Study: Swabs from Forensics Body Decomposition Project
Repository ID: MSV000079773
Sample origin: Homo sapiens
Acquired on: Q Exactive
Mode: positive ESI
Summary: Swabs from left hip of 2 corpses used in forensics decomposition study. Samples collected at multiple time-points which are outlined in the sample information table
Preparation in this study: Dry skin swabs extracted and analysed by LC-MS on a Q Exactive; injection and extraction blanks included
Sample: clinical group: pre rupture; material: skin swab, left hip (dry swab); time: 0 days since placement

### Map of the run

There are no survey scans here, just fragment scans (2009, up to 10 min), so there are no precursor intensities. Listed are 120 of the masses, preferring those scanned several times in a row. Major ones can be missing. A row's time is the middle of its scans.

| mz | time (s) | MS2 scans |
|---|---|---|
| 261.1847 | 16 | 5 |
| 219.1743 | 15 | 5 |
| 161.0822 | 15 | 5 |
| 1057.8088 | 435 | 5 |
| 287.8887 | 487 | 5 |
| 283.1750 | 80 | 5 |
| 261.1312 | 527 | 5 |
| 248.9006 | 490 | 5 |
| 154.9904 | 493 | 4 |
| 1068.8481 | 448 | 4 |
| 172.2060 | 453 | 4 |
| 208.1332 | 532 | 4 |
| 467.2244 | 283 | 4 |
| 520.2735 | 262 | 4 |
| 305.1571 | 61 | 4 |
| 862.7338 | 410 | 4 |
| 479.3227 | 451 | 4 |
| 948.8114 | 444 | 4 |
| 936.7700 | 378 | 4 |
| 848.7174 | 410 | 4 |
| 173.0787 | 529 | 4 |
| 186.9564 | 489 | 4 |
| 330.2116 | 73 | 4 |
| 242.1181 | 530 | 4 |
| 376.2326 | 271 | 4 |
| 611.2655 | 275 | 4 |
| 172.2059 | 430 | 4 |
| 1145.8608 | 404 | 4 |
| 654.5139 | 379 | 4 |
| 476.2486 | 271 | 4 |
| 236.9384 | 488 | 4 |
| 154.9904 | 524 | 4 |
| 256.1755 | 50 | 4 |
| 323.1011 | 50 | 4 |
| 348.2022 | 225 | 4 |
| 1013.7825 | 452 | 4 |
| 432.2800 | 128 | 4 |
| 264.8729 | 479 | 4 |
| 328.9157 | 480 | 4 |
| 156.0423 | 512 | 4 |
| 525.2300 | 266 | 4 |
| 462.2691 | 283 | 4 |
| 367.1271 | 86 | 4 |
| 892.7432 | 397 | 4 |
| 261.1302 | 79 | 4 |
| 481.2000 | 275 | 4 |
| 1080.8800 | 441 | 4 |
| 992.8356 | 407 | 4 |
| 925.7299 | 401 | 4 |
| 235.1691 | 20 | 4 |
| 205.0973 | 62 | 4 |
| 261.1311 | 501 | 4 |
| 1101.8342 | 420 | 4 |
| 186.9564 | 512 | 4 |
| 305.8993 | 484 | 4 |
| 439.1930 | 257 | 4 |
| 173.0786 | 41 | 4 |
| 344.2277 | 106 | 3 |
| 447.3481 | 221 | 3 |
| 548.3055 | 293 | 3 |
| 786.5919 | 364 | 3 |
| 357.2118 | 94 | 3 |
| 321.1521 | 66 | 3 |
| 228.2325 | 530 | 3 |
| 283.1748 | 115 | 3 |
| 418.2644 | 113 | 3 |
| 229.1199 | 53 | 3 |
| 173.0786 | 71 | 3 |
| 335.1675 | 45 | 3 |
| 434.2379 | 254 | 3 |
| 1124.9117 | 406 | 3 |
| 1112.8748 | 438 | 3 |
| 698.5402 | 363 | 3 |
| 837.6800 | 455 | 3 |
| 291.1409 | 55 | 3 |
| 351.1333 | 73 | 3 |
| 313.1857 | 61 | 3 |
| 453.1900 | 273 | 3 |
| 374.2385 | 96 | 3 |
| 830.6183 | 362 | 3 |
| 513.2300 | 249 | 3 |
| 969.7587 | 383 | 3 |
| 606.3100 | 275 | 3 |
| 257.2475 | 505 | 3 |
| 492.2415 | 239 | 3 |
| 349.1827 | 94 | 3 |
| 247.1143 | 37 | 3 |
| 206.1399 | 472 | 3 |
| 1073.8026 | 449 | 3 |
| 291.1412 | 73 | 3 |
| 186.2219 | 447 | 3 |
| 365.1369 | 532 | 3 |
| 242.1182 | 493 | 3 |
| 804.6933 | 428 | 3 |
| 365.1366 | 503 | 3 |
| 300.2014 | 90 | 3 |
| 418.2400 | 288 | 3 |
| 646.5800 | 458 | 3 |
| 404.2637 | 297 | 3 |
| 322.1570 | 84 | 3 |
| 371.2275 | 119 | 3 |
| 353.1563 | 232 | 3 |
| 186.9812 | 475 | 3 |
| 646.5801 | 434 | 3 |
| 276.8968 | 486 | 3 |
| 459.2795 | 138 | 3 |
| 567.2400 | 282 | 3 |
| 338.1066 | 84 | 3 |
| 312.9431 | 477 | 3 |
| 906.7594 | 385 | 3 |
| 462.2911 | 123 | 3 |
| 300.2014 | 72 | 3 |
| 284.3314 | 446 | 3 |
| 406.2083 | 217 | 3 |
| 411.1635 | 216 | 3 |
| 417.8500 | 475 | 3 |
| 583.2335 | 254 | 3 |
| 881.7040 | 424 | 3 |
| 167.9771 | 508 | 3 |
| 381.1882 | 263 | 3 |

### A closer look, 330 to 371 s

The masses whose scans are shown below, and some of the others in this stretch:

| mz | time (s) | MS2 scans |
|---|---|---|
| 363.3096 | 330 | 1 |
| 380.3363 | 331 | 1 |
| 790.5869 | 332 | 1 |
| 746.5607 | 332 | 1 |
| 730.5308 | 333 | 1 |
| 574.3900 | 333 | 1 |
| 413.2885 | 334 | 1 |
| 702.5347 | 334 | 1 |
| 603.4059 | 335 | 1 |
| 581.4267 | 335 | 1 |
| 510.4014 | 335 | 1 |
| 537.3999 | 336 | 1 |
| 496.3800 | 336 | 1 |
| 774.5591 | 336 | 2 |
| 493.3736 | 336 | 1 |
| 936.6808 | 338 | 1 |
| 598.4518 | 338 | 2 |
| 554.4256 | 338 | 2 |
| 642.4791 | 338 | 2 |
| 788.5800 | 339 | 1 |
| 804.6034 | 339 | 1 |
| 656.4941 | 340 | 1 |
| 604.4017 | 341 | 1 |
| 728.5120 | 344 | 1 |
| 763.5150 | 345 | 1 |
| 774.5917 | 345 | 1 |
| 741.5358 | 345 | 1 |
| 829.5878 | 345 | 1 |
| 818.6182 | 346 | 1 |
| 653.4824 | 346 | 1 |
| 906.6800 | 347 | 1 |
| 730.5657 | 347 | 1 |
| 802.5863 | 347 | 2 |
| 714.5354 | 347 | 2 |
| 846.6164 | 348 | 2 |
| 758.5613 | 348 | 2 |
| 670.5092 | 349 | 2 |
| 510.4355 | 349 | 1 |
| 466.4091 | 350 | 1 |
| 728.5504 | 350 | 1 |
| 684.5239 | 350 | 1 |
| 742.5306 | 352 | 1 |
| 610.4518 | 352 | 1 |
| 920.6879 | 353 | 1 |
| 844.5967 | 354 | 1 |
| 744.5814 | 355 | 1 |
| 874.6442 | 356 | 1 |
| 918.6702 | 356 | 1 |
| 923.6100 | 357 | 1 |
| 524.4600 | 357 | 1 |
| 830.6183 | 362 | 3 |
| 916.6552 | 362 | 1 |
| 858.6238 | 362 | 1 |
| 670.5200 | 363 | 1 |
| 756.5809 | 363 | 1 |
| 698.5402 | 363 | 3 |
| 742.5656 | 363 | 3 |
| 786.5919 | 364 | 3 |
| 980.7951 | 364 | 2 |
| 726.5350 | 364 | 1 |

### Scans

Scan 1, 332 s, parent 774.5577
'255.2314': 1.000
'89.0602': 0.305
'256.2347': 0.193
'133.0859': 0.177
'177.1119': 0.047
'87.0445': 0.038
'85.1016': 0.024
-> [M+NH4]+ of C38H76O14; probably CCCCCCCCCCCCCC(=O)OCCOCCOCCOCCOCCOCCOCCOCCOCCOCCOCCOCCO or a near isomer. Confidence 0.71.
Peak formulas, by exact mass: m/z 89.0602 C4H9O2+; m/z 255.2314 C16H31O2+

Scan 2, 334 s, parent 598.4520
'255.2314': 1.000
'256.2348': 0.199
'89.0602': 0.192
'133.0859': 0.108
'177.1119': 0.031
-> [M+NH4]+ of C30H60O10; a weak lead is CCCCCCCCCCCCCC(=O)OCCOCCOCCOCCOCCOCCOCCOCCO or something close to it. Confidence 0.66. Class: Fatty Acyls.
Peak formulas, by exact mass: m/z 89.0602 C4H9O2+; m/z 255.2314 C16H31O2+

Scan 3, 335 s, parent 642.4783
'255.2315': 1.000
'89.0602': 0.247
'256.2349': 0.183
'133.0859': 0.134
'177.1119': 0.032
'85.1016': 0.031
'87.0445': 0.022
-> [M+NH4]+ of C32H64O11; a weak lead is CCCCCCCCCCCCCC(=O)OCCOCCOCCOCCOCCOCCOCCOCCOCCO or something close to it. Confidence 0.69. Class: Fatty Acyls.
Peak formulas, by exact mass: m/z 89.0602 C4H9O2+; m/z 255.2315 C16H31O2+

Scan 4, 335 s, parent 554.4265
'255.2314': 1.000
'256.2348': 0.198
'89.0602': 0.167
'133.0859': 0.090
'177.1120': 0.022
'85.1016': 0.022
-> [M+NH4]+ of C28H56O9; probably CCCCCCCCCCCCCC(=O)OCCOCCOCCOCCOCCOCCOCCO or a near isomer. Confidence 0.74.
Peak formulas, by exact mass: m/z 89.0602 C4H9O2+; m/z 255.2314 C16H31O2+

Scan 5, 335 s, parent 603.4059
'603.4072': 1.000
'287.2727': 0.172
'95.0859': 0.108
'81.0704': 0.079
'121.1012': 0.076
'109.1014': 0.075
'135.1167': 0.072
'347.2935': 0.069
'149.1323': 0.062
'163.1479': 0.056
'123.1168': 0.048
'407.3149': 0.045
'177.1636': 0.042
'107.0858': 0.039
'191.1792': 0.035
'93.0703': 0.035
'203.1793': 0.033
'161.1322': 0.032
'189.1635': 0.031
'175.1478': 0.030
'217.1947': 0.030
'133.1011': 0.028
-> Appears at about the same time as scan 2, and together they fit one molecule, C30H60O10, as [M+NH4]+ there and [M+Na]+ here. [M+Na]+ of C30H60O10; a weak lead is CCCCCCCCCCCCCC(=O)OCCOCCOCCOCCOCCOCCOCCOCCO or something close to it. Another ion of the same compound would help confirm this. Confidence 0.60.
Peak formulas, by exact mass: m/z 81.0704 C6H9+; m/z 93.0703 C7H9+; m/z 95.0859 C7H11+; m/z 107.0858 C8H11+; m/z 109.1014 C8H13+; m/z 121.1012 C9H13+; m/z 123.1168 C9H15+; m/z 135.1167 C10H15+; m/z 149.1323 C11H17+; m/z 161.1322 C12H17+; m/z 163.1479 C12H19+; m/z 175.1478 C13H19+; m/z 177.1636 C13H21+; m/z 189.1635 C14H21+; m/z 191.1792 C14H23+; m/z 203.1793 C15H23+; m/z 217.1947 C16H25+; m/z 347.2935 C21H40NaO2+; m/z 407.3149 C23H44NaO4+ (C7H16O6 lost); m/z 603.4072 C30H60NaO10+ precursor

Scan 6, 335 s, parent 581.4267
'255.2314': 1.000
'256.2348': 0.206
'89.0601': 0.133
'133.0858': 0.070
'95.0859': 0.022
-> Elutes with scan 2, and the two masses fit one molecule, C30H60O10, as [M+NH4]+ there and [M+H]+ here. [M+H]+ of C30H60O10; a weak lead is CCCCCCCCCCCCCC(=O)OCCOCCOCCOCCOCCOCCOCCOCCO or something close to it. Confidence 0.68. Class: Fatty Acyls.
Peak formulas, by exact mass: m/z 89.0601 C4H9O2+; m/z 255.2314 C16H31O2+

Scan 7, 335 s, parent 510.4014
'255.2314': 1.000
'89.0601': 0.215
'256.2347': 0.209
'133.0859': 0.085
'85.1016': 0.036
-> [M+NH4]+ of C26H52O8; a weak lead is CCCCCCCCCCCCCC(=O)OCCOCCOCCOCCOCCOCCO or something close to it. Confidence 0.65.
Peak formulas, by exact mass: m/z 89.0601 C4H9O2+; m/z 255.2314 C16H31O2+

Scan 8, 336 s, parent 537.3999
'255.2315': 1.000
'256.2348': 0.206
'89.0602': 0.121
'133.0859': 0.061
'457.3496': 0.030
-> Appears at about the same time as scan 4, and the two masses fit one molecule, C28H56O9, as [M+NH4]+ there and [M+H]+ here. [M+H]+ of C28H56O9; a weak lead is CCCCCCCCCCCCCC(=O)OCCOCCOCCOCCOCCOCCOCCO or something close to it. Confidence 0.67. Class: Fatty Acyls.
Peak formulas, by exact mass: m/z 89.0602 C4H9O2+; m/z 255.2315 C16H31O2+

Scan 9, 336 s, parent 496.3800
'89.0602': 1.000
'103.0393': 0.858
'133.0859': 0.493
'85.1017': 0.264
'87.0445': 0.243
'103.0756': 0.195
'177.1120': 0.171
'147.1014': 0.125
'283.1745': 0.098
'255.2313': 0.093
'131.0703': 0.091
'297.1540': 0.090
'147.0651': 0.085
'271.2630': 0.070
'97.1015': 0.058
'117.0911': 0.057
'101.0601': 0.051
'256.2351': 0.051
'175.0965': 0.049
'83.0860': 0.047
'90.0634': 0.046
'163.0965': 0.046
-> Low-mass fragments fit 103.0756 C5H11O2+, 103.0393 C4H7O3+, 101.0601 C5H9O2+, 97.1015 C7H13+, 89.0602 C4H9O2+, 87.0445 C4H7O2+, 85.1017 C6H13+.

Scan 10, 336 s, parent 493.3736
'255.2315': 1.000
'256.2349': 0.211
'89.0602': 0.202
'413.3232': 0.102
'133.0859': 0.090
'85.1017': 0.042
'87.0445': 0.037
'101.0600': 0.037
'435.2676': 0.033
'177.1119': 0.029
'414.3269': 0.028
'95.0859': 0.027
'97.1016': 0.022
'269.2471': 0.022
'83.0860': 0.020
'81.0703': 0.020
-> Comes out with scan 7, and the two masses fit one molecule, C26H52O8, as [M+NH4]+ there and [M+H]+ here. [M+H]+ of C26H52O8; a weak lead is CCCCCCCCCCCCCC(=O)OCCOCCOCCOCCOCCOCCO or something close to it. Confidence 0.65. Class: Fatty Acyls.
Peak formulas, by exact mass: m/z 85.1017 C6H13+; m/z 89.0602 C4H9O2+; m/z 255.2315 C16H31O2+

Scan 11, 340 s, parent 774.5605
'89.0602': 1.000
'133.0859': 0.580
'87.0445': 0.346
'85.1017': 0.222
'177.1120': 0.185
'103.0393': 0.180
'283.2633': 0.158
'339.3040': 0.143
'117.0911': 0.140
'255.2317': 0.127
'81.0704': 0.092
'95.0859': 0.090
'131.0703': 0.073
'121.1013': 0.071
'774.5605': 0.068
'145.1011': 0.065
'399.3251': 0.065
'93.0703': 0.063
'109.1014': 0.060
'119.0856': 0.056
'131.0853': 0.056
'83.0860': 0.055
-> Ion C38H80NO14+, likely [M+NH4]+ of C38H76O14; structure open. Confidence 0.78.
Chance of each structure for C38H76O14 [M+NH4]+: CCCCCCCCCCCCCCOCCOCCOCCOCCOCCOCCOCCOCCOCCOCCOCCOCC(=O)O: 0.16; CCCCCCCCCCCCOCCOCCOCCOCCOCCOCCOCCOCCOCCOCCOCCOCCC(=O)OC: 0.05; CCCCCCCCCCCCCCOC(=O)COCCOCCOCCOCCOCCOCCOCCOCCOCCOCCOCCO (in silico): 0.03; not listed: 0.76
Peak formulas, by exact mass: m/z 81.0704 C6H9+; m/z 83.0860 C6H11+; m/z 85.1017 C6H13+; m/z 87.0445 C4H7O2+; m/z 89.0602 C4H9O2+; m/z 93.0703 C7H9+; m/z 95.0859 C7H11+; m/z 103.0393 C4H7O3+; m/z 109.1014 C8H13+; m/z 117.0911 C6H13O2+; m/z 119.0856 C9H11+; m/z 121.1013 C9H13+; m/z 131.0703 C6H11O3+; m/z 131.0853 C10H11+; m/z 145.1011 C11H13+; m/z 255.2317 C16H31O2+; m/z 283.2633 C18H35O2+; m/z 339.3040 C25H39+; m/z 399.3251 C27H43O2+; m/z 774.5605 C38H80NO14+ precursor

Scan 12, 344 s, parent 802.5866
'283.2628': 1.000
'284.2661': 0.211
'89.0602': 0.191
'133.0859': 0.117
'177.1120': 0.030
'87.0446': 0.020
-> [M+NH4]+ of C40H80O14; probably CCCCCCCCCCCCCCCC(=O)OCCOCCOCCOCCOCCOCCOCCOCCOCCOCCOCCOCCO or a near isomer. Confidence 0.72. Class: Fatty Acyls.
Peak formulas, by exact mass: m/z 89.0602 C4H9O2+; m/z 283.2628 C18H35O2+

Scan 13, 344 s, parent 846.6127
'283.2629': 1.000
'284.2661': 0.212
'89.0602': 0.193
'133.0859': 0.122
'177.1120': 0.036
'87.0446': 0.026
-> [M+NH4]+ of C42H84O15; probably CCCCCCCCCCCCCCCC(=O)OCCOCCOCCOCCOCCOCCOCCOCCOCCOCCOCCOCCOCCO or a near isomer. Confidence 0.74.
Peak formulas, by exact mass: m/z 89.0602 C4H9O2+; m/z 283.2629 C18H35O2+

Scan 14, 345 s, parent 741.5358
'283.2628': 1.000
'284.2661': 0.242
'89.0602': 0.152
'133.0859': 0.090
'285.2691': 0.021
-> [M+H]+ of C38H76O13; probably CCCCCCCCCCCCCCCC(=O)OCCOCCOCCOCCOCCOCCOCCOCCOCCOCCOCCO or a near isomer. Confidence 0.74.
Peak formulas, by exact mass: m/z 89.0602 C4H9O2+; m/z 283.2628 C18H35O2+

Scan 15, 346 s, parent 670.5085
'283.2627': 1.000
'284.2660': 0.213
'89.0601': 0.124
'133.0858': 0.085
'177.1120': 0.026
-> [M+NH4]+ of C34H68O11; probably CCCCCCCCCCCCCCCC(=O)OCCOCCOCCOCCOCCOCCOCCOCCOCCO or a near isomer. Confidence 0.71.
Peak formulas, by exact mass: m/z 89.0601 C4H9O2+; m/z 283.2627 C18H35O2+

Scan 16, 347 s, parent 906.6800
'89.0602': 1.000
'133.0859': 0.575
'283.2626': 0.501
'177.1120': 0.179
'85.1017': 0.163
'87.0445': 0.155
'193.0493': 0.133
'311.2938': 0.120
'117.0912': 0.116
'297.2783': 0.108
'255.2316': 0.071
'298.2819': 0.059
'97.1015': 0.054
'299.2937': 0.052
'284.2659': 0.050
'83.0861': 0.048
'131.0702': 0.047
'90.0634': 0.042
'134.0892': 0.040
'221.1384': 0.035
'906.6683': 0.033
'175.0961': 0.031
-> Low-mass fragments fit 117.0912 C6H13O2+, 97.1015 C7H13+, 89.0602 C4H9O2+, 87.0445 C4H7O2+, 85.1017 C6H13+.

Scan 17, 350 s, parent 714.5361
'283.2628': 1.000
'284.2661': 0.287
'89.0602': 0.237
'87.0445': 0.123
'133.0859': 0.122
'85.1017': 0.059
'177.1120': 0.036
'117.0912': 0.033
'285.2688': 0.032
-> [M+NH4]+ of C36H72O12; probably CCCCCCCCCCCCCCCC(=O)OCCOCCOCCOCCOCCOCCOCCOCCOCCOCCO or a near isomer. Confidence 0.73. Class: Fatty Acyls.
Peak formulas, by exact mass: m/z 85.1017 C6H13+; m/z 87.0445 C4H7O2+; m/z 89.0602 C4H9O2+; m/z 283.2628 C18H35O2+

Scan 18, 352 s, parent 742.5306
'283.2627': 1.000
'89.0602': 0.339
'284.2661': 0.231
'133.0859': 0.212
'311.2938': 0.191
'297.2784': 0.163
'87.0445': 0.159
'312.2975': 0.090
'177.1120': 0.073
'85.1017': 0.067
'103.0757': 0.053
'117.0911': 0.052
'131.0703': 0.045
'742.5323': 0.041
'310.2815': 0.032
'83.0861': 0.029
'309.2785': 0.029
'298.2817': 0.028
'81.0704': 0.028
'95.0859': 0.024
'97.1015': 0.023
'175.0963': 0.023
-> Best ion formula, uncertain: C37H76NO13+. Confidence 0.51.
Peak formulas, by exact mass: m/z 85.1017 C6H13+; m/z 87.0445 C4H7O2+; m/z 89.0602 C4H9O2+; m/z 103.0757 C5H11O2+; m/z 117.0911 C6H13O2+; m/z 131.0703 C6H11O3+; m/z 283.2627 C18H35O2+; m/z 297.2784 C19H37O2+; m/z 311.2938 C20H39O2+; m/z 742.5323 C37H76NO13+ precursor

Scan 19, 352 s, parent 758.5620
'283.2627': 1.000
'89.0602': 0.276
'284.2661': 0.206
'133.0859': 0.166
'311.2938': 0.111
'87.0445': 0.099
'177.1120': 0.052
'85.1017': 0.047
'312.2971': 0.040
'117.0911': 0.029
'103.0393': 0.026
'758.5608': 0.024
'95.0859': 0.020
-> Elutes with scan 14, and the two masses fit one molecule, C38H76O13, as [M+H]+ there and [M+NH4]+ here. [M+NH4]+ of C38H76O13; probably CCCCCCCCCCCCCCCC(=O)OCCOCCOCCOCCOCCOCCOCCOCCOCCOCCOCCO or a near isomer. Confidence 0.70. Class: Fatty Acyls.
Peak formulas, by exact mass: m/z 85.1017 C6H13+; m/z 87.0445 C4H7O2+; m/z 89.0602 C4H9O2+; m/z 283.2627 C18H35O2+; m/z 311.2938 C20H39O2+; m/z 758.5608 C38H80NO13+ precursor

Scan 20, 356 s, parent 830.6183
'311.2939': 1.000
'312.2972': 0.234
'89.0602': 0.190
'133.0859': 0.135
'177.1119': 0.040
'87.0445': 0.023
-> [M+NH4]+ of C42H84O14; probably CCCCCCCCCCCCCCCCCC(=O)OCCOCCOCCOCCOCCOCCOCCOCCOCCOCCOCCOCCO or a near isomer. Confidence 0.73. Class: Fatty Acyls.
Peak formulas, by exact mass: m/z 89.0602 C4H9O2+; m/z 311.2939 C20H39O2+

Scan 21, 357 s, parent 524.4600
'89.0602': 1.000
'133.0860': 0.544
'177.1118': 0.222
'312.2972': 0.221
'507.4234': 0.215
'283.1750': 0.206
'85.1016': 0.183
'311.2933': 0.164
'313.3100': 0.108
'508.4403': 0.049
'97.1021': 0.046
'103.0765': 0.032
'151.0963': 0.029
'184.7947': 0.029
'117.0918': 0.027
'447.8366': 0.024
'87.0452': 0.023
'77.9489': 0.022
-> Low-mass fragments fit 89.0602 C4H9O2+, 85.1016 C6H13+.

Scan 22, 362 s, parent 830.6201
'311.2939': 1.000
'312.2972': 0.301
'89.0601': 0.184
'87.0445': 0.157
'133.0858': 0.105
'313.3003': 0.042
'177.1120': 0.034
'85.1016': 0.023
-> [M+NH4]+ of C42H84O14; probably CCCCCCCCCCCCCCCCCC(=O)OCCOCCOCCOCCOCCOCCOCCOCCOCCOCCOCCOCCO or a near isomer. Confidence 0.73. Class: Fatty Acyls.
Peak formulas, by exact mass: m/z 87.0445 C4H7O2+; m/z 89.0601 C4H9O2+; m/z 311.2939 C20H39O2+

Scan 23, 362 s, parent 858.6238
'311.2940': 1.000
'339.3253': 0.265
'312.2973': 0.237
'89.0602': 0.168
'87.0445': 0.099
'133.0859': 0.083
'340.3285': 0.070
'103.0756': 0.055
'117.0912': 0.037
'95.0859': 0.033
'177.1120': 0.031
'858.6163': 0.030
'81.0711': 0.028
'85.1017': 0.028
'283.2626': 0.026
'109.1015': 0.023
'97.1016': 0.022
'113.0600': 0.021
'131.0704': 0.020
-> Best ion formula, uncertain: C44H89O15+. What was isolated is the M+1 isotope of that ion. Confidence 0.65.

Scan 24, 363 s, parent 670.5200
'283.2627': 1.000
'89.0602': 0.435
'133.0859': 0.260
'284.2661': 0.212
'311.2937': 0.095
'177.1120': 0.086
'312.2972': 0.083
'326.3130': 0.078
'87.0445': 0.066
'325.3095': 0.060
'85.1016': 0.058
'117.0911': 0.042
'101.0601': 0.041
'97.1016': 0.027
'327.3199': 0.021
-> Low-mass fragments fit 89.0602 C4H9O2+, 87.0445 C4H7O2+, 85.1016 C6H13+.

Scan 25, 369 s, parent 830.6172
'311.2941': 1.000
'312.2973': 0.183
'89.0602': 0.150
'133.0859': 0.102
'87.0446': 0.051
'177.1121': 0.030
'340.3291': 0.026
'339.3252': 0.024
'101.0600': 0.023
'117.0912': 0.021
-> [M+NH4]+ of C42H84O14; probably CCCCCCCCCCCCCCCCCC(=O)OCCOCCOCCOCCOCCOCCOCCOCCOCCOCCOCCOCCO or a near isomer. Confidence 0.73.
Peak formulas, by exact mass: m/z 87.0446 C4H7O2+; m/z 89.0602 C4H9O2+; m/z 311.2941 C20H39O2+

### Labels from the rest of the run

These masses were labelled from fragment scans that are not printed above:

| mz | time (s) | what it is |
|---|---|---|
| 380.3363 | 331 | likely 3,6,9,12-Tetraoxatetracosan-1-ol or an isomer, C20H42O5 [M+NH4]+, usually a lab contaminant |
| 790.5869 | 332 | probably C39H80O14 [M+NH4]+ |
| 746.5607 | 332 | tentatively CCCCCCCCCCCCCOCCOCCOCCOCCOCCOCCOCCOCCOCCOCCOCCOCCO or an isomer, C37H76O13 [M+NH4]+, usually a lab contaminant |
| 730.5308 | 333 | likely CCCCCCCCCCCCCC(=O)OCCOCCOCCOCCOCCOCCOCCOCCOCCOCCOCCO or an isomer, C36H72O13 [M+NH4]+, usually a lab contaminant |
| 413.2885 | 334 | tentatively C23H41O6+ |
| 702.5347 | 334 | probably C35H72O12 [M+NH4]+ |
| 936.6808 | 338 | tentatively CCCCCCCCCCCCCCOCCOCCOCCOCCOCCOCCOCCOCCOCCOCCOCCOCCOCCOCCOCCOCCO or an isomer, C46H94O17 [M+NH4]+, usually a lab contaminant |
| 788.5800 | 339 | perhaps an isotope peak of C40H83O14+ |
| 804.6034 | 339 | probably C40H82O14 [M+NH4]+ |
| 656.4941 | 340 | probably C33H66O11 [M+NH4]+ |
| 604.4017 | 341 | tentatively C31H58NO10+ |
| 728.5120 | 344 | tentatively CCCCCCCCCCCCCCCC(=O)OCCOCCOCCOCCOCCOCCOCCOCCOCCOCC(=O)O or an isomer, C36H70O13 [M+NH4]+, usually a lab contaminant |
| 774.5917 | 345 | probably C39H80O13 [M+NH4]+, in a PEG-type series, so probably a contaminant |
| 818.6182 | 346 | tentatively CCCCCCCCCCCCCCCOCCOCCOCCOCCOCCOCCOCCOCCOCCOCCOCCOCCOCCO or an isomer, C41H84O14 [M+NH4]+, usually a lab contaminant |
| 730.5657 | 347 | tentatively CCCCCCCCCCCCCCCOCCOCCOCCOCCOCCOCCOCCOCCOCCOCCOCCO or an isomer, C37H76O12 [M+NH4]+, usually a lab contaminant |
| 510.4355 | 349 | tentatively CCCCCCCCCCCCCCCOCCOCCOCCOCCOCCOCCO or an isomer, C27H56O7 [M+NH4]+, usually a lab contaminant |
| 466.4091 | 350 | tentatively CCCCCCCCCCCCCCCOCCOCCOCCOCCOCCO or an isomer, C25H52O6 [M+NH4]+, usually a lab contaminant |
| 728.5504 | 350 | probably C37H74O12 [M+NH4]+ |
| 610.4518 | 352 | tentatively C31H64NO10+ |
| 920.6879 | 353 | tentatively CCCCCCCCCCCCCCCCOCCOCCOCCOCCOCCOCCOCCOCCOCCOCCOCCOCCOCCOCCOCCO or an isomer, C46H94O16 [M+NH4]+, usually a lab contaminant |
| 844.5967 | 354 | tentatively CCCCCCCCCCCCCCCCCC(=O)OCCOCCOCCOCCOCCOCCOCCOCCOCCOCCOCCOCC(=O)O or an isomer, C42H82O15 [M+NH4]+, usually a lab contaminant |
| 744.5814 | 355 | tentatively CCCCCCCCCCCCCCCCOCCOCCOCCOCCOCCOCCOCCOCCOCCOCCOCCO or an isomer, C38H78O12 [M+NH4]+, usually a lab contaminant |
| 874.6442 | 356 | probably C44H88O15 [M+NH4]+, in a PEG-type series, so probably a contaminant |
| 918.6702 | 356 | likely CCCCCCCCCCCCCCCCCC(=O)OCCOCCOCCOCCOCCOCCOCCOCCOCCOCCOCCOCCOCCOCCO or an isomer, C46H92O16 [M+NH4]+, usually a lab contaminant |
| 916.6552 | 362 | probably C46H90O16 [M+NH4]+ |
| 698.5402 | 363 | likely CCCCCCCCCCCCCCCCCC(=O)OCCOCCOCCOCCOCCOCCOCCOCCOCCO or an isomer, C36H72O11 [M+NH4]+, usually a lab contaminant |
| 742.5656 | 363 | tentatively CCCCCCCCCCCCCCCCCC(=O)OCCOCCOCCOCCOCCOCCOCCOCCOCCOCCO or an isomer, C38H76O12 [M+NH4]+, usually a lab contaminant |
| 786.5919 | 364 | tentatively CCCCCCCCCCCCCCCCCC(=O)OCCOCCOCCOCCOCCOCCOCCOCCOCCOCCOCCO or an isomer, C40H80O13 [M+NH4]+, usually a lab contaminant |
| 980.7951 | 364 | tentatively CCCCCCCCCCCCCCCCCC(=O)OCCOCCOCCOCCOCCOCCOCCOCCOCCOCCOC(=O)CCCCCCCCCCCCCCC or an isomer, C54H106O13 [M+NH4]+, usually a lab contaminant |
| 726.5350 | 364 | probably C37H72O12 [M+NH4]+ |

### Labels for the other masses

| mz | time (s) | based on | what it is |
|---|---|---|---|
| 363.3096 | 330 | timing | probably [M+H]+ of the molecule that gives 380.3363 (likely 3,6,9,12-Tetraoxatetracosan-1-ol or an isomer), usually a lab contaminant |
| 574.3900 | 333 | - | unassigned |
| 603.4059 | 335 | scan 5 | tentatively CCCCCCCCCCCCCC(=O)OCCOCCOCCOCCOCCOCCOCCOCCO or an isomer, C30H60O10 [M+Na]+, usually a lab contaminant |
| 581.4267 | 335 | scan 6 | tentatively CCCCCCCCCCCCCC(=O)OCCOCCOCCOCCOCCOCCOCCOCCO or an isomer, C30H60O10 [M+H]+, usually a lab contaminant |
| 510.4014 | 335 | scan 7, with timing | probably [M+NH4]+ of the molecule that gives 493.3736 (tentatively CCCCCCCCCCCCCC(=O)OCCOCCOCCOCCOCCOCCO or an isomer), usually a lab contaminant |
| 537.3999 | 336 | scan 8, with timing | probably [M+H]+ of the molecule that gives 554.4256 (likely CCCCCCCCCCCCCC(=O)OCCOCCOCCOCCOCCOCCOCCO or an isomer), usually a lab contaminant |
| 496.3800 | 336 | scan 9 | unassigned |
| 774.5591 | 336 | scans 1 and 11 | likely CCCCCCCCCCCCCC(=O)OCCOCCOCCOCCOCCOCCOCCOCCOCCOCCOCCOCCO or an isomer, C38H76O14 [M+NH4]+, usually a lab contaminant |
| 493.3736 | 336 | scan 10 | tentatively CCCCCCCCCCCCCC(=O)OCCOCCOCCOCCOCCOCCO or an isomer, C26H52O8 [M+H]+, usually a lab contaminant |
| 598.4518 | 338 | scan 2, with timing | probably [M+NH4]+ of the molecule that gives 581.4267 (tentatively CCCCCCCCCCCCCC(=O)OCCOCCOCCOCCOCCOCCOCCOCCO or an isomer), usually a lab contaminant |
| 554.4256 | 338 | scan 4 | likely CCCCCCCCCCCCCC(=O)OCCOCCOCCOCCOCCOCCOCCO or an isomer, C28H56O9 [M+NH4]+, usually a lab contaminant |
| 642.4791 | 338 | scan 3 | tentatively CCCCCCCCCCCCCC(=O)OCCOCCOCCOCCOCCOCCOCCOCCOCCO or an isomer, C32H64O11 [M+NH4]+, usually a lab contaminant |
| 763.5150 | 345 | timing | probably [M+Na]+ of the molecule that gives 741.5358 (C38H76O13), usually a lab contaminant |
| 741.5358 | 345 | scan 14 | likely CCCCCCCCCCCCCCCC(=O)OCCOCCOCCOCCOCCOCCOCCOCCOCCOCCOCCO or an isomer, C38H76O13 [M+H]+, usually a lab contaminant |
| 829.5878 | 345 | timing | probably [M+H]+ of the molecule that gives 846.6164 (C42H84O15), usually a lab contaminant |
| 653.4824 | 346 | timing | probably [M+H]+ of the molecule that gives 670.5092 (C34H68O11), usually a lab contaminant |
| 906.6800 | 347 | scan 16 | unassigned |
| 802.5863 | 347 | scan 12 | likely CCCCCCCCCCCCCCCC(=O)OCCOCCOCCOCCOCCOCCOCCOCCOCCOCCOCCOCCO or an isomer, C40H80O14 [M+NH4]+, usually a lab contaminant |
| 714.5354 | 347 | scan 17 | likely CCCCCCCCCCCCCCCC(=O)OCCOCCOCCOCCOCCOCCOCCOCCOCCOCCO or an isomer, C36H72O12 [M+NH4]+, usually a lab contaminant |
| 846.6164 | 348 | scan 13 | likely CCCCCCCCCCCCCCCC(=O)OCCOCCOCCOCCOCCOCCOCCOCCOCCOCCOCCOCCOCCO or an isomer, C42H84O15 [M+NH4]+, usually a lab contaminant |
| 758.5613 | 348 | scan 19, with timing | probably [M+NH4]+ of the molecule that gives 741.5358 (C38H76O13), usually a lab contaminant |
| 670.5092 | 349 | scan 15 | likely CCCCCCCCCCCCCCCC(=O)OCCOCCOCCOCCOCCOCCOCCOCCOCCO or an isomer, C34H68O11 [M+NH4]+, usually a lab contaminant |
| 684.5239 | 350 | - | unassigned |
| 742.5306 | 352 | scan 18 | tentatively C37H76NO13+ |
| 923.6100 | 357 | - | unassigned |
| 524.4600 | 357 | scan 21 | unassigned |
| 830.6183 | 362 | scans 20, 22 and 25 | likely CCCCCCCCCCCCCCCCCC(=O)OCCOCCOCCOCCOCCOCCOCCOCCOCCOCCOCCOCCO or an isomer, C42H84O14 [M+NH4]+, usually a lab contaminant |
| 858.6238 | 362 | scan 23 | perhaps an isotope peak of C44H89O15+ |
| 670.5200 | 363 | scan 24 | unassigned |
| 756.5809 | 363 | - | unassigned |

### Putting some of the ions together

- At 331 s, 2 masses probably come from one molecule, likely 3,6,9,12-Tetraoxatetracosan-1-ol or an isomer (C20H42O5), usually a lab contaminant: 380.3363 [M+NH4]+ and 363.3096 [M+H]+.
- At 335 s, 2 masses probably come from one molecule, tentatively CCCCCCCCCCCCCC(=O)OCCOCCOCCOCCOCCOCCOCCOCCO or an isomer (C30H60O10), usually a lab contaminant: 581.4267 [M+H]+ and 598.4518 [M+NH4]+.
- At 336 s, 2 masses probably come from one molecule, tentatively CCCCCCCCCCCCCC(=O)OCCOCCOCCOCCOCCOCCO or an isomer (C26H52O8), usually a lab contaminant: 493.3736 [M+H]+ and 510.4014 [M+NH4]+.
- At 338 s, 2 masses probably come from one molecule, likely CCCCCCCCCCCCCC(=O)OCCOCCOCCOCCOCCOCCOCCO or an isomer (C28H56O9), usually a lab contaminant: 554.4256 [M+NH4]+ and 537.3999 [M+H]+.
- At 345 s, 3 masses probably come from one molecule, likely CCCCCCCCCCCCCCCC(=O)OCCOCCOCCOCCOCCOCCOCCOCCOCCOCCOCCO or an isomer (C38H76O13), usually a lab contaminant: 741.5358 [M+H]+, 763.5150 [M+Na]+ and 758.5613 [M+NH4]+.
- At 348 s, 2 masses probably come from one molecule, likely CCCCCCCCCCCCCCCC(=O)OCCOCCOCCOCCOCCOCCOCCOCCOCCOCCOCCOCCOCCO or an isomer (C42H84O15), usually a lab contaminant: 846.6164 [M+NH4]+ and 829.5878 [M+H]+.
- At 349 s, 2 masses probably come from one molecule, likely CCCCCCCCCCCCCCCC(=O)OCCOCCOCCOCCOCCOCCOCCOCCOCCO or an isomer (C34H68O11), usually a lab contaminant: 670.5092 [M+NH4]+ and 653.4824 [M+H]+.